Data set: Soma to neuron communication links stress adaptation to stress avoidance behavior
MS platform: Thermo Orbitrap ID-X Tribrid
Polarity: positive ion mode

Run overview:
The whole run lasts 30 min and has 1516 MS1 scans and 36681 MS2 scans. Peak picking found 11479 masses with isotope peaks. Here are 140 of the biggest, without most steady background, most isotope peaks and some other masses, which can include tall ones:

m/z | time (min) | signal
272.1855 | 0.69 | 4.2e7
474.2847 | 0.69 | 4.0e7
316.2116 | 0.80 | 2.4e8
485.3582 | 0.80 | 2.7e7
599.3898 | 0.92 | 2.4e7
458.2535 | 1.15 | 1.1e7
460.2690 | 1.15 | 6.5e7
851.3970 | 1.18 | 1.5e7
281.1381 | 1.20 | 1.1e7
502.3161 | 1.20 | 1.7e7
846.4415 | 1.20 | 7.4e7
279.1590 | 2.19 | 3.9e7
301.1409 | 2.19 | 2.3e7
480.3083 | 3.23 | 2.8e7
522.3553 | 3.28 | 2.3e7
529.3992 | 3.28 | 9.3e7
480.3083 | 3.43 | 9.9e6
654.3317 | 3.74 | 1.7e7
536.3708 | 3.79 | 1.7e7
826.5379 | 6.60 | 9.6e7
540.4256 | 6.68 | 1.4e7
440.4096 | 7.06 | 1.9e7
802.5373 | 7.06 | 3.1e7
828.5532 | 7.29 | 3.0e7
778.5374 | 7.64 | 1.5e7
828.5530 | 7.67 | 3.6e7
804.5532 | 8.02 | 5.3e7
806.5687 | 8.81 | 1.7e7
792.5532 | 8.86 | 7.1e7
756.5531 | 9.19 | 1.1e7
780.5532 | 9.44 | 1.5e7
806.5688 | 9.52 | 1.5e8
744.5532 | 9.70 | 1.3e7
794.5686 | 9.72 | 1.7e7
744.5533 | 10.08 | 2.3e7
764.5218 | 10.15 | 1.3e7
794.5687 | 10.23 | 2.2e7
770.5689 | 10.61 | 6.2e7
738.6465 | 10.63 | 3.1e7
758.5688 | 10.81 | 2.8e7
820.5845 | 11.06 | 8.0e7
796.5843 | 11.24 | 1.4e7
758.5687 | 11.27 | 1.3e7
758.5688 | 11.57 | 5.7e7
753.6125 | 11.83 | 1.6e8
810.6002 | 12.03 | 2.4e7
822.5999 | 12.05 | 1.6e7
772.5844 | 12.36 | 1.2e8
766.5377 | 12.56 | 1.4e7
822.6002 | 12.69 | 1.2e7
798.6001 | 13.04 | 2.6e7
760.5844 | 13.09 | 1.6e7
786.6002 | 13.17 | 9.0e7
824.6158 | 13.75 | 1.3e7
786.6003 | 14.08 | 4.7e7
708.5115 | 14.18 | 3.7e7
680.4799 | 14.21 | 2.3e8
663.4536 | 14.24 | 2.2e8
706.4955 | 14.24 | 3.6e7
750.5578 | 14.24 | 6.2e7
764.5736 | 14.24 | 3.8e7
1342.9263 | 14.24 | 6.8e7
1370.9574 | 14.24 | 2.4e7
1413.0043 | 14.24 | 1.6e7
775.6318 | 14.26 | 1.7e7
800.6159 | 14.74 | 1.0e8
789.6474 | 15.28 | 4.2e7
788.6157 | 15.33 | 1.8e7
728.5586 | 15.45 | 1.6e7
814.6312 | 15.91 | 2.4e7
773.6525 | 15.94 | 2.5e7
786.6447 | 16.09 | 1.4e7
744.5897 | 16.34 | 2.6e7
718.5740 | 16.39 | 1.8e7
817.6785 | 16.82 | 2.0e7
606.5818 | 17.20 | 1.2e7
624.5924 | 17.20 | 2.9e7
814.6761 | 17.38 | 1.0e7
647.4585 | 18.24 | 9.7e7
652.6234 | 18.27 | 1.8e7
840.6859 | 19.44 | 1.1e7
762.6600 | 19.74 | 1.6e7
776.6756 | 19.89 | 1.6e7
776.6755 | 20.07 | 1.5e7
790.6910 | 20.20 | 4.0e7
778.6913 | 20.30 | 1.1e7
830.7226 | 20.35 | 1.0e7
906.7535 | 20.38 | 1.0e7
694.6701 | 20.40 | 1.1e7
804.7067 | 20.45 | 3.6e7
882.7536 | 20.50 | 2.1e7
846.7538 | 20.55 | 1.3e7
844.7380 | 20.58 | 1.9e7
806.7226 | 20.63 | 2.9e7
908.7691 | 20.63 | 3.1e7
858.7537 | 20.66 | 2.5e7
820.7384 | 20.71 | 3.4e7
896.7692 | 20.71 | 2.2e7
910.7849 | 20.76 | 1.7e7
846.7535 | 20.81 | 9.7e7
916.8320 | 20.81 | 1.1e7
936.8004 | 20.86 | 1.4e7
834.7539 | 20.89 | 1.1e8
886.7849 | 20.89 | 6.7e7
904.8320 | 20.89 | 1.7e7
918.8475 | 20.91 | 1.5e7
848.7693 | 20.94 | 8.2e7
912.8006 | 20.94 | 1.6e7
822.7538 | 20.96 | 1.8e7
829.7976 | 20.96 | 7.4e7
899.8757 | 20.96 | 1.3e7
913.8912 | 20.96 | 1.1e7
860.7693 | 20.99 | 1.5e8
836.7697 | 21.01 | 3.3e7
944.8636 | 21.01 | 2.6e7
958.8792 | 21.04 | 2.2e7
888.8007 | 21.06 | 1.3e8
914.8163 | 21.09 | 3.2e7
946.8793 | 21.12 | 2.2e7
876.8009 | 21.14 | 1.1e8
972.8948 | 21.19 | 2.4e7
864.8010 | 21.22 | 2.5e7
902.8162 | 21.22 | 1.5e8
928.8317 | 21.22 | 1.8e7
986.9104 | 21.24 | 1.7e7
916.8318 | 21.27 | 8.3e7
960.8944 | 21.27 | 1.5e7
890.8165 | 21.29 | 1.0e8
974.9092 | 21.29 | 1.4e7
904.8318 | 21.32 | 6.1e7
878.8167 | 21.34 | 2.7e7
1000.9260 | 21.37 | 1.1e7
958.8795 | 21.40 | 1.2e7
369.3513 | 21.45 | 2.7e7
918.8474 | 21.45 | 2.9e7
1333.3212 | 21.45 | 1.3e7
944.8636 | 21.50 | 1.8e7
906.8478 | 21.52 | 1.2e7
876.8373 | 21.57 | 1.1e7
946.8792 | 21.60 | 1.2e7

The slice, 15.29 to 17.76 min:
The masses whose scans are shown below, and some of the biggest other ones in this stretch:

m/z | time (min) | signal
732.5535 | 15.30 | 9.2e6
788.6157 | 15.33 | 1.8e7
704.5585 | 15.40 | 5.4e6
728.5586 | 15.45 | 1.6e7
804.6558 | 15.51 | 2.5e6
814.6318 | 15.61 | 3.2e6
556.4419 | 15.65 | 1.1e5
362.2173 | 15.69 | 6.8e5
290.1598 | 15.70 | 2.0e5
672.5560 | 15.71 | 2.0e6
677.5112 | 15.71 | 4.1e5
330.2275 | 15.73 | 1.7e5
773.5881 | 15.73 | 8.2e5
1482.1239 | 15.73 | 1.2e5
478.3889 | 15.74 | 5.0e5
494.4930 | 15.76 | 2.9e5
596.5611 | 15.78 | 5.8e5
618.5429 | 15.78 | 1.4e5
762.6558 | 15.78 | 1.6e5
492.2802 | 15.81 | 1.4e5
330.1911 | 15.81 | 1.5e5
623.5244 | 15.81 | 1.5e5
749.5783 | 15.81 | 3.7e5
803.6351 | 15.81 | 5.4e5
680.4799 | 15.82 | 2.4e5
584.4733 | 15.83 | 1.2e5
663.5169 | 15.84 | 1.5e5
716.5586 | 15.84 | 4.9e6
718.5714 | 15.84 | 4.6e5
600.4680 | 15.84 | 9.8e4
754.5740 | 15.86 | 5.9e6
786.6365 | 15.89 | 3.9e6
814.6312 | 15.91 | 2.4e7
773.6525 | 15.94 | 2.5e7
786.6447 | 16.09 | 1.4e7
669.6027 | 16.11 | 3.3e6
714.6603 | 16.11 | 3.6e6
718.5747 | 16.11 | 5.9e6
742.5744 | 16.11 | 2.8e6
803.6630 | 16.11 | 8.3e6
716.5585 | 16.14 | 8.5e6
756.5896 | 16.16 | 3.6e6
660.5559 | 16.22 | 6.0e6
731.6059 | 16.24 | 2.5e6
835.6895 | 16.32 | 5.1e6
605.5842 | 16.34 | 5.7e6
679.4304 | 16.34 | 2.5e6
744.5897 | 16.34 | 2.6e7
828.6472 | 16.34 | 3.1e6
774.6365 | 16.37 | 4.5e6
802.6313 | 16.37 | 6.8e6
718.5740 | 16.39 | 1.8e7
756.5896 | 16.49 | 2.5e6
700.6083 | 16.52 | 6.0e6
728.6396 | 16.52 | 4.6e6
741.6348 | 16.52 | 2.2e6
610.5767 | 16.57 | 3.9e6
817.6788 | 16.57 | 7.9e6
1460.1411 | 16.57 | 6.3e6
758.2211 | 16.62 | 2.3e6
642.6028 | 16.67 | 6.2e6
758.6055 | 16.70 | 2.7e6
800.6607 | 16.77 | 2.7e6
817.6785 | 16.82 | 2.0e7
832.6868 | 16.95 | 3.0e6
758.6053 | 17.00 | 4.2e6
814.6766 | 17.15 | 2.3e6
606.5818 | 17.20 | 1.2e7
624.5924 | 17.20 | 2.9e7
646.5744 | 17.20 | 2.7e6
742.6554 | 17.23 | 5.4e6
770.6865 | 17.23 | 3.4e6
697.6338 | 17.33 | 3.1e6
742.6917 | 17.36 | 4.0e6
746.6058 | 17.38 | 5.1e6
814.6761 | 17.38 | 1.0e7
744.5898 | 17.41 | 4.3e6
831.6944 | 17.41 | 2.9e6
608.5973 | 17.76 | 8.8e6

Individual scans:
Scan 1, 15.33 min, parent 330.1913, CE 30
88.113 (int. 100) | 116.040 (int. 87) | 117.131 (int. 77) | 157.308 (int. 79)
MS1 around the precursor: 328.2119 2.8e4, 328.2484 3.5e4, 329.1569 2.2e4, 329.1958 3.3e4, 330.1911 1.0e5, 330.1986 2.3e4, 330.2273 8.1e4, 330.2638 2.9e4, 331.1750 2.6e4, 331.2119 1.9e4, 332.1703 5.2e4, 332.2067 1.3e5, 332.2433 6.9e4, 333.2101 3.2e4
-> Ion formula probably C16H28NO6+. A better scan would help confirm this. Much of the strong signal is not assigned to this ion. The spectrum may be mixed.

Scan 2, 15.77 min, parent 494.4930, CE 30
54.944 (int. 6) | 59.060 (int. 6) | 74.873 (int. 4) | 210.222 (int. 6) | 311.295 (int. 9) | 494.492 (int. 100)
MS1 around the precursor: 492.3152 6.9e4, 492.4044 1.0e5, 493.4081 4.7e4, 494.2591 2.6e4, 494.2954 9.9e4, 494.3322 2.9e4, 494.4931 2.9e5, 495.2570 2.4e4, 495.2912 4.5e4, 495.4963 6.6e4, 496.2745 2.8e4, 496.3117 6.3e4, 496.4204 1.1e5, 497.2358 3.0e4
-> Ion formula probably C32H64NO2+. A better scan would help confirm this.

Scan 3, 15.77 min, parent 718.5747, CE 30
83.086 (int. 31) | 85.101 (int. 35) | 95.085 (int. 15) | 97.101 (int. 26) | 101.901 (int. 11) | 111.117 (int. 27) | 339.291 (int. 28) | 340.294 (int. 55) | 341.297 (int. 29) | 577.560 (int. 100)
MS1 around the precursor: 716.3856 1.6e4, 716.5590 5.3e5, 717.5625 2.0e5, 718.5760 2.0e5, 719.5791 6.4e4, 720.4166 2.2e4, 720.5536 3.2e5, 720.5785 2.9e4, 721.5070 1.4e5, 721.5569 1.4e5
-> Composition C40H81NO7P+; not identified further. A better scan would help confirm this. (p = 0.97).
Peak assignments:
m/z 83.086 C6H11+
m/z 85.101 C6H13+
m/z 95.085 C7H11+
m/z 97.101 C7H13+
m/z 111.117 C8H15+
m/z 339.291 C24H37N+•

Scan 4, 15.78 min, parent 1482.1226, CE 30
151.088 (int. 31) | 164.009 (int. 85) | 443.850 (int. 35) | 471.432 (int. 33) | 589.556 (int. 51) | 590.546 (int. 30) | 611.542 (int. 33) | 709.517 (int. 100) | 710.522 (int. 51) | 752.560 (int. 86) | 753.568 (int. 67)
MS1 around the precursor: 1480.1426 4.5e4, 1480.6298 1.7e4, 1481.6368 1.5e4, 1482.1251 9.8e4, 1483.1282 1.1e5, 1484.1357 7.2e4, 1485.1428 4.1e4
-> Ion formula probably C82H160N2NaO14P2+. Another ion of the same compound would help confirm this. Much of the strong signal is not assigned to this ion.

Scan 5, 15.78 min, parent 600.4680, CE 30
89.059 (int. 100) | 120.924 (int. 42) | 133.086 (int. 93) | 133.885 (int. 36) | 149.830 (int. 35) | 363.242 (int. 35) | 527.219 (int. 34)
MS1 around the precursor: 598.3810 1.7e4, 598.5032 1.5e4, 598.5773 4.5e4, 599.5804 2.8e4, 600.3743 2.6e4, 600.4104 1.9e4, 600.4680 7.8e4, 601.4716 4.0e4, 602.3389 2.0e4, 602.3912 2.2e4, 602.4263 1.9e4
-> Tentatively Polidocanol, CCCCCCCCCCCCOCCOCCOCCOCCOCCOCCOCCOCCOCCO or a related isomer (C30H62O10, [M+NH4]+). (p = 0.56).
Peak assignments:
m/z 89.059 C4H9O2+
m/z 133.086 C6H13O3+

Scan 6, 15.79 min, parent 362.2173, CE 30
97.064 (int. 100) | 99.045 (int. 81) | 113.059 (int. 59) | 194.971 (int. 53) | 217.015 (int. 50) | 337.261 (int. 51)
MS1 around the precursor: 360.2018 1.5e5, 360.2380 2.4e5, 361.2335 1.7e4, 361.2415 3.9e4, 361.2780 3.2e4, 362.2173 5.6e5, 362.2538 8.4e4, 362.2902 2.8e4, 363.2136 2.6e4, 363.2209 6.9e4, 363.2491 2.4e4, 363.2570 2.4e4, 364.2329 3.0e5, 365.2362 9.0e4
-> Ion formula probably C17H32NO7+. A better scan would help confirm this. (p = 0.83).
Structure candidates for C17H28O7 [M+NH4]+, most likely first:
[6-oxo-6-(2-prop-2-enoyloxyethoxy)hexyl] 6-hydroxyhexanoate, C=CC(=O)OCCOC(=O)CCCCCOC(=O)CCCCCO, p=0.14
something else, p=0.86
Peak assignments:
m/z 97.064 C6H9O+
m/z 99.045 C5H7O2+
m/z 113.059 C6H9O2+

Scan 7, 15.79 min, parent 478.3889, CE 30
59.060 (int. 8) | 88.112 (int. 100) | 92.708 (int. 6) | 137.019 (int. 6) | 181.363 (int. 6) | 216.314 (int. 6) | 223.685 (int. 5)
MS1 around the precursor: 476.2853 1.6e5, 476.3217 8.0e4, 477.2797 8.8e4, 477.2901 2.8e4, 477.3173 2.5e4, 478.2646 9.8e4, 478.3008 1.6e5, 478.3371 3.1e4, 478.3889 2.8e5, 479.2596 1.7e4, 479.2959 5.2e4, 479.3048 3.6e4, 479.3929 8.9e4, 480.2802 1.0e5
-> Composition C29H52NO4+; not identified further. (p = 0.91) The spectrum may be mixed.
Peak assignments:
m/z 88.112 C5H14N+

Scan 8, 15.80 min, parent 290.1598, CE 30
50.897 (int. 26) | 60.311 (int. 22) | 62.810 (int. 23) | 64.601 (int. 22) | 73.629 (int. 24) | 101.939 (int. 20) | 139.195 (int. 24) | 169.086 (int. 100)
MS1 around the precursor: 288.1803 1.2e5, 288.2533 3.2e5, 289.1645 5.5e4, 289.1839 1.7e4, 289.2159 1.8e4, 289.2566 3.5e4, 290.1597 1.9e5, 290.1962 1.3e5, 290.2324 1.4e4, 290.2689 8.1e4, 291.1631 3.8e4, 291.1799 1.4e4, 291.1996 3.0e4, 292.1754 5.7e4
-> Composition C13H24NO6+; not identified further. A better scan would help confirm this. Much of the strong signal is not assigned to this ion. The spectrum may be mixed.

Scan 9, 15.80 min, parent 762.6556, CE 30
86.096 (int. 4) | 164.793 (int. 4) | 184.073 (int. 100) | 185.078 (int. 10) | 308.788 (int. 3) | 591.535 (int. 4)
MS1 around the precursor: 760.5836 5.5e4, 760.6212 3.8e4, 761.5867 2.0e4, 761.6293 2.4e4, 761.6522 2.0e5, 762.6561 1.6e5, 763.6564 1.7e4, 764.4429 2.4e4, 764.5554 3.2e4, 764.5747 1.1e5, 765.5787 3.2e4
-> Likely the lipid SM 38:0;O2 (C43H89N2O6P, [M+H]+). What was isolated is the M+1 isotope of that ion. (p = 0.82)

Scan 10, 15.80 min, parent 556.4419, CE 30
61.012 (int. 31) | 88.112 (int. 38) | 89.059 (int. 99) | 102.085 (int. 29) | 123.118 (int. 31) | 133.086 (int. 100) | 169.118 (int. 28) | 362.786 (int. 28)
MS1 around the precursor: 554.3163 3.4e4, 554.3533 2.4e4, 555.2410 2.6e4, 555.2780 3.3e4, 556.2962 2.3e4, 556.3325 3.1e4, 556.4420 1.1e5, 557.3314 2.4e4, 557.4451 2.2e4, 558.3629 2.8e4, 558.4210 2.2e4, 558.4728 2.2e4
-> Ion formula probably C28H62NO9+. (p = 0.78).
Peak assignments:
m/z 89.059 C4H9O2+
m/z 133.086 C6H13O3+

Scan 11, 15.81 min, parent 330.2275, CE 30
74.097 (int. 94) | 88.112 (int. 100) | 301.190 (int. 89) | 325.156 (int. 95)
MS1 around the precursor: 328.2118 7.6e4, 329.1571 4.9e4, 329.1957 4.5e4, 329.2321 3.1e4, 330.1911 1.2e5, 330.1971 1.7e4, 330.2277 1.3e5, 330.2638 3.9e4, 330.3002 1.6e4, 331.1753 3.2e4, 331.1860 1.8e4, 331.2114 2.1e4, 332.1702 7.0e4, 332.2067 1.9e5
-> Ion formula probably C17H32NO5+. (p = 0.89) The spectrum may be mixed.
Peak assignments:
m/z 74.097 C4H12N+
m/z 88.112 C5H14N+

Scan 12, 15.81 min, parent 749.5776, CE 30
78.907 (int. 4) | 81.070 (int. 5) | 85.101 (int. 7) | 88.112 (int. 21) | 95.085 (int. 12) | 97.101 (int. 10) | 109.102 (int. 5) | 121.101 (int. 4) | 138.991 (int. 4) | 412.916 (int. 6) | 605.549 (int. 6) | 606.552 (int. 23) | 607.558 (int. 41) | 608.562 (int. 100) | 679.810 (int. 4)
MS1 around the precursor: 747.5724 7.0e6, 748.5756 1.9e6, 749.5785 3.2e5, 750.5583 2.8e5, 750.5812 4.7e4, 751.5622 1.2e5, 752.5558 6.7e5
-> Ion formula probably C40H82N2O8P+. Another ion of the same compound would help confirm this. (p = 0.51).
Peak assignments:
m/z 81.070 C6H9+
m/z 85.101 C6H13+
m/z 88.112 C5H14N+
m/z 95.085 C7H11+
m/z 97.101 C7H13+
m/z 109.102 C8H13+
m/z 605.549 C39H73O4+
m/z 608.562 C38H74NO4+

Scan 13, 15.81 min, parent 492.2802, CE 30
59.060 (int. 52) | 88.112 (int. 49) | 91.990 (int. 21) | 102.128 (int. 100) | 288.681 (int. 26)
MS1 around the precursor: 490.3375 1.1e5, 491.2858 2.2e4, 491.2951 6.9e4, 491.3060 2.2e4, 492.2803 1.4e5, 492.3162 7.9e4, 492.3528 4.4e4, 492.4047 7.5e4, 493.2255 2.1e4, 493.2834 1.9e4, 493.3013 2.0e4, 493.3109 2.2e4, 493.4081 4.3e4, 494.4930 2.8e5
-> Low-mass fragments fit 102.128 C6H16N+, 88.112 C5H14N+, 59.060 C2H7N2+. The spectrum may be mixed.

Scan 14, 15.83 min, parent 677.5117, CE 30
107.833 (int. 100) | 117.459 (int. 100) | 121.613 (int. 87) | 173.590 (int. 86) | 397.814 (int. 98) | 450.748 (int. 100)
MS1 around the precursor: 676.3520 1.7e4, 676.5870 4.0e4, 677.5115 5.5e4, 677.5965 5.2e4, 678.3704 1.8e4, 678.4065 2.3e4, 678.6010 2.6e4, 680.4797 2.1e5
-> Composition C42H70NaO5+; not identified further. Another ion of the same compound would help confirm this. Much of the strong signal is not assigned to this ion.

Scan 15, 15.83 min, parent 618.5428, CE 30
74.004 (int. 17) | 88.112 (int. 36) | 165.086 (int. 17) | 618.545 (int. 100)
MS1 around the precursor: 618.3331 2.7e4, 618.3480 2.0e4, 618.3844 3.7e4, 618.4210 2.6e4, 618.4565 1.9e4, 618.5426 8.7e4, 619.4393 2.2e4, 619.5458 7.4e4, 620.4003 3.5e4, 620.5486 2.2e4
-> Tentatively the lipid Cer 37:1;O3 (C37H73NO4, [M+Na]+). Another ion of the same compound would help confirm this. (p = 0.59) The spectrum may be mixed.
Peak assignments:
m/z 88.112 C5H14N+
m/z 618.545 precursor

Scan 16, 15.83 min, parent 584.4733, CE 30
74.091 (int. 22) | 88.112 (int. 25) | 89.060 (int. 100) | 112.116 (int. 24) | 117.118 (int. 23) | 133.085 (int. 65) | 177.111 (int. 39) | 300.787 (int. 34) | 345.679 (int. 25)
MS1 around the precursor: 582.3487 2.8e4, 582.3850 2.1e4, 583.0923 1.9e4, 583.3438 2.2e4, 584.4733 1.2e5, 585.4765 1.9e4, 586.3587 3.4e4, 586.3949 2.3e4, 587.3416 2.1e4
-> Ion formula probably C30H66NO9+. (p = 0.69).
Peak assignments:
m/z 89.060 C4H9O2+
m/z 133.085 C6H13O3+
m/z 177.111 C8H17O4+

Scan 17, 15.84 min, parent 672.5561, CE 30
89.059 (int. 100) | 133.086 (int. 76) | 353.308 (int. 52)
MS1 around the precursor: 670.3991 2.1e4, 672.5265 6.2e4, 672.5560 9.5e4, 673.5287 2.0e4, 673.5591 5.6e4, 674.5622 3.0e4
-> Ion formula probably C42H74NO5+.

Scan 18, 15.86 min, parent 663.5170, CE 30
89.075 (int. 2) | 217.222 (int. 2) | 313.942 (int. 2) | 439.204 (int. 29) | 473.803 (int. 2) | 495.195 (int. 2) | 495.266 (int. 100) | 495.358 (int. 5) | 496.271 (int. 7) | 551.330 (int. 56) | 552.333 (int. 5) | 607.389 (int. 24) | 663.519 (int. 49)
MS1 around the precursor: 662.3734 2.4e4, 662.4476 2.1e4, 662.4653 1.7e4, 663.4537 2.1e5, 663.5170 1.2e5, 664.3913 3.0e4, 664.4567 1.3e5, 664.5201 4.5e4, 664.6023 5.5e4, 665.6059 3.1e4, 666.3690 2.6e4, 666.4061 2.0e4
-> Composition C38H72NaO7+; not identified further. Another ion of the same compound would help confirm this. Much of the strong signal is not assigned to this ion. The spectrum may be mixed.

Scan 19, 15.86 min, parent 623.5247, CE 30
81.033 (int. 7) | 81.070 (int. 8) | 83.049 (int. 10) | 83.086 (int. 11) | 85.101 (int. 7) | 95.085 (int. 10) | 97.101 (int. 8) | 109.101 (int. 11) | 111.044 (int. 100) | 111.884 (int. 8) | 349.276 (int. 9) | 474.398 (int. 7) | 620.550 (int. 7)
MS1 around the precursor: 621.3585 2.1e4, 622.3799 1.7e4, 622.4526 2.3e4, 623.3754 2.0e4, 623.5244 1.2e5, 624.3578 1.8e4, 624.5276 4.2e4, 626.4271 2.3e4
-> Ion formula probably C38H71O6+. (p = 0.89).
Peak assignments:
m/z 81.033 C5H5O+
m/z 81.070 C6H9+
m/z 83.049 C5H7O+
m/z 83.086 C6H11+
m/z 85.101 C6H13+
m/z 95.085 C7H11+
m/z 97.101 C7H13+
m/z 109.101 C8H13+
m/z 111.044 C6H7O2+

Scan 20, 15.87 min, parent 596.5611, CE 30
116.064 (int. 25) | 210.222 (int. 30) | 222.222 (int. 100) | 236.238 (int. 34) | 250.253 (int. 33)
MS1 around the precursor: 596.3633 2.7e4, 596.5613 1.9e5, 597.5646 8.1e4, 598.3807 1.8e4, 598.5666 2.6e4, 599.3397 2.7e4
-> Appears at about the same time as scan 15, and together they fit one molecule, C37H73NO4, as [M+Na]+ there and [M+H]+ here. Tentatively the lipid Cer 37:1;O3 (C37H73NO4, [M+H]+). (p = 0.57).
Peak assignments:
m/z 210.222 C14H28N+
m/z 222.222 C15H28N+
m/z 250.253 C17H32N+

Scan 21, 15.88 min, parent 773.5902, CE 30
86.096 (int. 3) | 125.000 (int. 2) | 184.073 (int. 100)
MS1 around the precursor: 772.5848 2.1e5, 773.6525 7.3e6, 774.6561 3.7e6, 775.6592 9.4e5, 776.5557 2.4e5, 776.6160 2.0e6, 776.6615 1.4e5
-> Ion formula probably C43H83NO8P+. The spectrum may be mixed.

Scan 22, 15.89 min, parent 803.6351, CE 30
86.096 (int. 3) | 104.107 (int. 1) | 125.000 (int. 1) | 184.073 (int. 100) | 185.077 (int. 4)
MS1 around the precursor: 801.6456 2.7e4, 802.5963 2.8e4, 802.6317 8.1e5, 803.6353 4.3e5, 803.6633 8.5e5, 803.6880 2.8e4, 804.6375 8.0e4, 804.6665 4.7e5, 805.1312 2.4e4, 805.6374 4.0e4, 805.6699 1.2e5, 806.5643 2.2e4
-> Lipid PC 37:1 (C45H88NO8P, [M+H]+); chains and positions are not fixed. What was isolated is the M+1 isotope of that ion. (p = 0.93) The spectrum may be mixed.

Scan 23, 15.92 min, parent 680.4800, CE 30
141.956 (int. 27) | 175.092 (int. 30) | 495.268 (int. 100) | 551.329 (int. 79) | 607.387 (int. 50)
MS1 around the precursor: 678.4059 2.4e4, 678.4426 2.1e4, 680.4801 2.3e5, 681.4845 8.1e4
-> Ion formula probably C42H67NO4P+.

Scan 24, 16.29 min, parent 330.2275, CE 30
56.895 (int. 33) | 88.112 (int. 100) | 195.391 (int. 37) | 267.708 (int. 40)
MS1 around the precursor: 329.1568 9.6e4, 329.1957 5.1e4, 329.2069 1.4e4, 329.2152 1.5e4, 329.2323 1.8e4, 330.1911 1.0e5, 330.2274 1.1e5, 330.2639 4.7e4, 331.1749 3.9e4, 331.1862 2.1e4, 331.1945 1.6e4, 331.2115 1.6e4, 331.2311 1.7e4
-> Ion formula probably C17H32NO5+. Much of the strong signal is not assigned to this ion. The spectrum may be mixed.

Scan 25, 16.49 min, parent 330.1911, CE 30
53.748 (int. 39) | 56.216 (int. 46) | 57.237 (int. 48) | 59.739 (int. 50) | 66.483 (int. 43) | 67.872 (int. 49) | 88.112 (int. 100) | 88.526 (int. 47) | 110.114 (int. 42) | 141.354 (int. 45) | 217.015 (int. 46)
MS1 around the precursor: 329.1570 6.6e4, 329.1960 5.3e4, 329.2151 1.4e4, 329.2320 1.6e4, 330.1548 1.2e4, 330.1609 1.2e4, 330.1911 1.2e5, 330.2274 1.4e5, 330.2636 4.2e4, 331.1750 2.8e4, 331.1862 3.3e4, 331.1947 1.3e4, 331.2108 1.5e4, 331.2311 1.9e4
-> Ion formula probably C16H28NO6+. A better scan would help confirm this. Much of the strong signal is not assigned to this ion. The spectrum may be mixed.

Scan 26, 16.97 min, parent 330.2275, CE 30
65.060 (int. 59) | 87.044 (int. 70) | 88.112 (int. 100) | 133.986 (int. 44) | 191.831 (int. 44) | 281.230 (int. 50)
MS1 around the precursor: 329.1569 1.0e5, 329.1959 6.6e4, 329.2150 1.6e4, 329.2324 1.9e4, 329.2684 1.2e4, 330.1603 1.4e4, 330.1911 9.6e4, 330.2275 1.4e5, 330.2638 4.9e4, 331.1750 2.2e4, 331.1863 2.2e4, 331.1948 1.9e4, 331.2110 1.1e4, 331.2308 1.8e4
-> Ion formula probably C17H32NO5+. A better scan would help confirm this. The spectrum may be mixed.

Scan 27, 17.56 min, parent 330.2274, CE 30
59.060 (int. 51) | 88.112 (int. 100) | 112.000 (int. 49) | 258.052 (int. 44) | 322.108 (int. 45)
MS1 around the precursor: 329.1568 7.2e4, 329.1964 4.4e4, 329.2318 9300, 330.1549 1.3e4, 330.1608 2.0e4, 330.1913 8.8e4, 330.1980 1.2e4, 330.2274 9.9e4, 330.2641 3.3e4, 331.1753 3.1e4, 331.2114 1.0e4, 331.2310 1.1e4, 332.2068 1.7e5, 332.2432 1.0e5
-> Ion formula probably C17H32NO5+. A better scan would help confirm this. Much of the strong signal is not assigned to this ion. The spectrum may be mixed.

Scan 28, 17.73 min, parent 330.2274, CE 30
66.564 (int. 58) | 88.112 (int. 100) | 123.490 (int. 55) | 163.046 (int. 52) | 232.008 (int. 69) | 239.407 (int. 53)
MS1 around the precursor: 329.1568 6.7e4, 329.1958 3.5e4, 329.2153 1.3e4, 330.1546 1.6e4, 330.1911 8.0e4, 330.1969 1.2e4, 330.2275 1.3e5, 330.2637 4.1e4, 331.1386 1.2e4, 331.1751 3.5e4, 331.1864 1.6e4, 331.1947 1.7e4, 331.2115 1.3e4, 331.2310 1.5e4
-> Ion formula probably C17H32NO5+. A better scan would help confirm this. Much of the strong signal is not assigned to this ion. The spectrum may be mixed.

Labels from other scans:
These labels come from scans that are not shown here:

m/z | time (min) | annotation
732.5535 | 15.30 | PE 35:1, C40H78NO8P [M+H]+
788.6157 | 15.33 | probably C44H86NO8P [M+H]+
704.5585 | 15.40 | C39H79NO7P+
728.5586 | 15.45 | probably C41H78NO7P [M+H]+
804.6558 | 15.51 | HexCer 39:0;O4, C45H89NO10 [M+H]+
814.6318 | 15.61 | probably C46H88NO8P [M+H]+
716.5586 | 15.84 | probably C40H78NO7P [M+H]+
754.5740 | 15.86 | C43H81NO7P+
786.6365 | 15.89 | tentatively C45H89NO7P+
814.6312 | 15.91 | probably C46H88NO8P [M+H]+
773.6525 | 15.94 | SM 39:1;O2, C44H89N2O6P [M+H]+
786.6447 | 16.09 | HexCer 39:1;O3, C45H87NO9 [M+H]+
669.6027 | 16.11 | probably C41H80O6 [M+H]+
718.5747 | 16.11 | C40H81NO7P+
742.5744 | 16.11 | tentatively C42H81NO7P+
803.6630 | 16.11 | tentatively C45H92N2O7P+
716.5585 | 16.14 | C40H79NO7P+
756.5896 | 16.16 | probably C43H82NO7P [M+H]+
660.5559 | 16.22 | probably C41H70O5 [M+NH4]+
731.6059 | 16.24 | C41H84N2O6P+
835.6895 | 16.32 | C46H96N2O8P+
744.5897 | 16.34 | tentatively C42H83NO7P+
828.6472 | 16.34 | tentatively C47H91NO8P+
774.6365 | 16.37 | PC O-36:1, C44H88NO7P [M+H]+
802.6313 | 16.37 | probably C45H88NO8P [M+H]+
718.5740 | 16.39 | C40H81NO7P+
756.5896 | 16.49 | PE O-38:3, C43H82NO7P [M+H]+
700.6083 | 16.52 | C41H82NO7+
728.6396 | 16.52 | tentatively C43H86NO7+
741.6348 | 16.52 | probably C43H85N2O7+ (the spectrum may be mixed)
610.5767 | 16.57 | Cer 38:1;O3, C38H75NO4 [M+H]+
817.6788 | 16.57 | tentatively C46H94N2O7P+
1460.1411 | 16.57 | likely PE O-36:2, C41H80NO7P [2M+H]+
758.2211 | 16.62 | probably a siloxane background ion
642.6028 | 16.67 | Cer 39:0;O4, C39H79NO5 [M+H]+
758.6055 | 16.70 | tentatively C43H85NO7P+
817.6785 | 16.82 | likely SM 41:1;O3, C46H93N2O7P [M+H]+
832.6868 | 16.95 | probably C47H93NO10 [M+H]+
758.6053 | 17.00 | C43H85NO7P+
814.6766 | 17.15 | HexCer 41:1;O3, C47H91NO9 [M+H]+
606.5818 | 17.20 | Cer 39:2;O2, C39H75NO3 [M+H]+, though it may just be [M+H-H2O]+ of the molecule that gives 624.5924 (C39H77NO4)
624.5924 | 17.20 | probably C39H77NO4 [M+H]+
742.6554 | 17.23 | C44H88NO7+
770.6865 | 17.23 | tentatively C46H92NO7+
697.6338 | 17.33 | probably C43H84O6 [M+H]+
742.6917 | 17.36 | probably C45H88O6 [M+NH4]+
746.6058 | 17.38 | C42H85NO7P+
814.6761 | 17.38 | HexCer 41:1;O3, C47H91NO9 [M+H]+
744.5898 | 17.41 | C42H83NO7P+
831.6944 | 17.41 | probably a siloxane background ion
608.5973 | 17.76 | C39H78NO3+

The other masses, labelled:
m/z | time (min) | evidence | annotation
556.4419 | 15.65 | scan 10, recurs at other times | tentatively C28H62NO9+ (perhaps background, or a peak's tail)
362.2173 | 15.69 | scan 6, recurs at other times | tentatively C17H32NO7+ (perhaps background, or a peak's tail)
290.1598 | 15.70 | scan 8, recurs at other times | probably C13H24NO6+ (the spectrum may be mixed) (perhaps background, or a peak's tail)
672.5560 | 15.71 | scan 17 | tentatively C42H74NO5+
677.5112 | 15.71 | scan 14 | probably C42H70NaO5+ (the spectrum may be mixed)
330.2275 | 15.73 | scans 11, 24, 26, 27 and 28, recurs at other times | tentatively C17H32NO5+ (the spectrum may be mixed) (perhaps background, or a peak's tail)
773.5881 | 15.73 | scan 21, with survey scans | probably an isotope peak of 772.5847
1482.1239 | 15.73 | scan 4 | tentatively C82H160N2NaO14P2+ (the spectrum may be mixed)
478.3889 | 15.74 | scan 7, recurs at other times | C29H52NO4+ (the spectrum may be mixed) (perhaps background, or a peak's tail)
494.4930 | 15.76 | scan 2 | tentatively C32H64NO2+
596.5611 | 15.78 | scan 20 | tentatively Cer 37:1;O3, C37H73NO4 [M+H]+
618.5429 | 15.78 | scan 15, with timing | probably [M+Na]+ of the molecule that gives 596.5611 (tentatively Cer 37:1;O3)
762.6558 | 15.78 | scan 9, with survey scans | probably an isotope peak of 761.6523
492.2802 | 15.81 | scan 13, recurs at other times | unknown (perhaps background, or a peak's tail)
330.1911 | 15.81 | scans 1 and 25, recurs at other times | tentatively C16H28NO6+ (the spectrum may be mixed) (perhaps background, or a peak's tail)
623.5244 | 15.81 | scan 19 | tentatively C38H71O6+
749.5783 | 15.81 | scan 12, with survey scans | probably an isotope peak of 746.5689, and not the ion that its scan alone suggests
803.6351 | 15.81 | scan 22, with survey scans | probably an isotope peak of 802.6317
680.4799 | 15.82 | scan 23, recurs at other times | tentatively C42H67NO4P+ (perhaps background, or a peak's tail)
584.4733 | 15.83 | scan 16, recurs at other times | tentatively C30H66NO9+ (perhaps background, or a peak's tail)
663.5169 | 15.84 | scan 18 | probably C38H72NaO7+ (the spectrum may be mixed)
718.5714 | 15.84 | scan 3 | probably C40H81NO7P+
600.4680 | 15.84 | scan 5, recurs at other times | tentatively Polidocanol or an isomer, C30H62O10 [M+NH4]+, usually a lab contaminant (perhaps background, or a peak's tail)
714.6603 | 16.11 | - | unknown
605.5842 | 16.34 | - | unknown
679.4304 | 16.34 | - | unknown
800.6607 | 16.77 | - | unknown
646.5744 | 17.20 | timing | probably [M+Na]+ of the molecule that gives 624.5924 (C39H77NO4)

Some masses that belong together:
- At 15.78 min, 2 masses probably come from one molecule, tentatively Cer 37:1;O3 (C37H73NO4): 596.5611 [M+H]+ and 618.5429 [M+Na]+.
- At 17.20 min, 2 masses probably come from one molecule, C39H77NO4: 624.5924 [M+H]+ and 646.5744 [M+Na]+.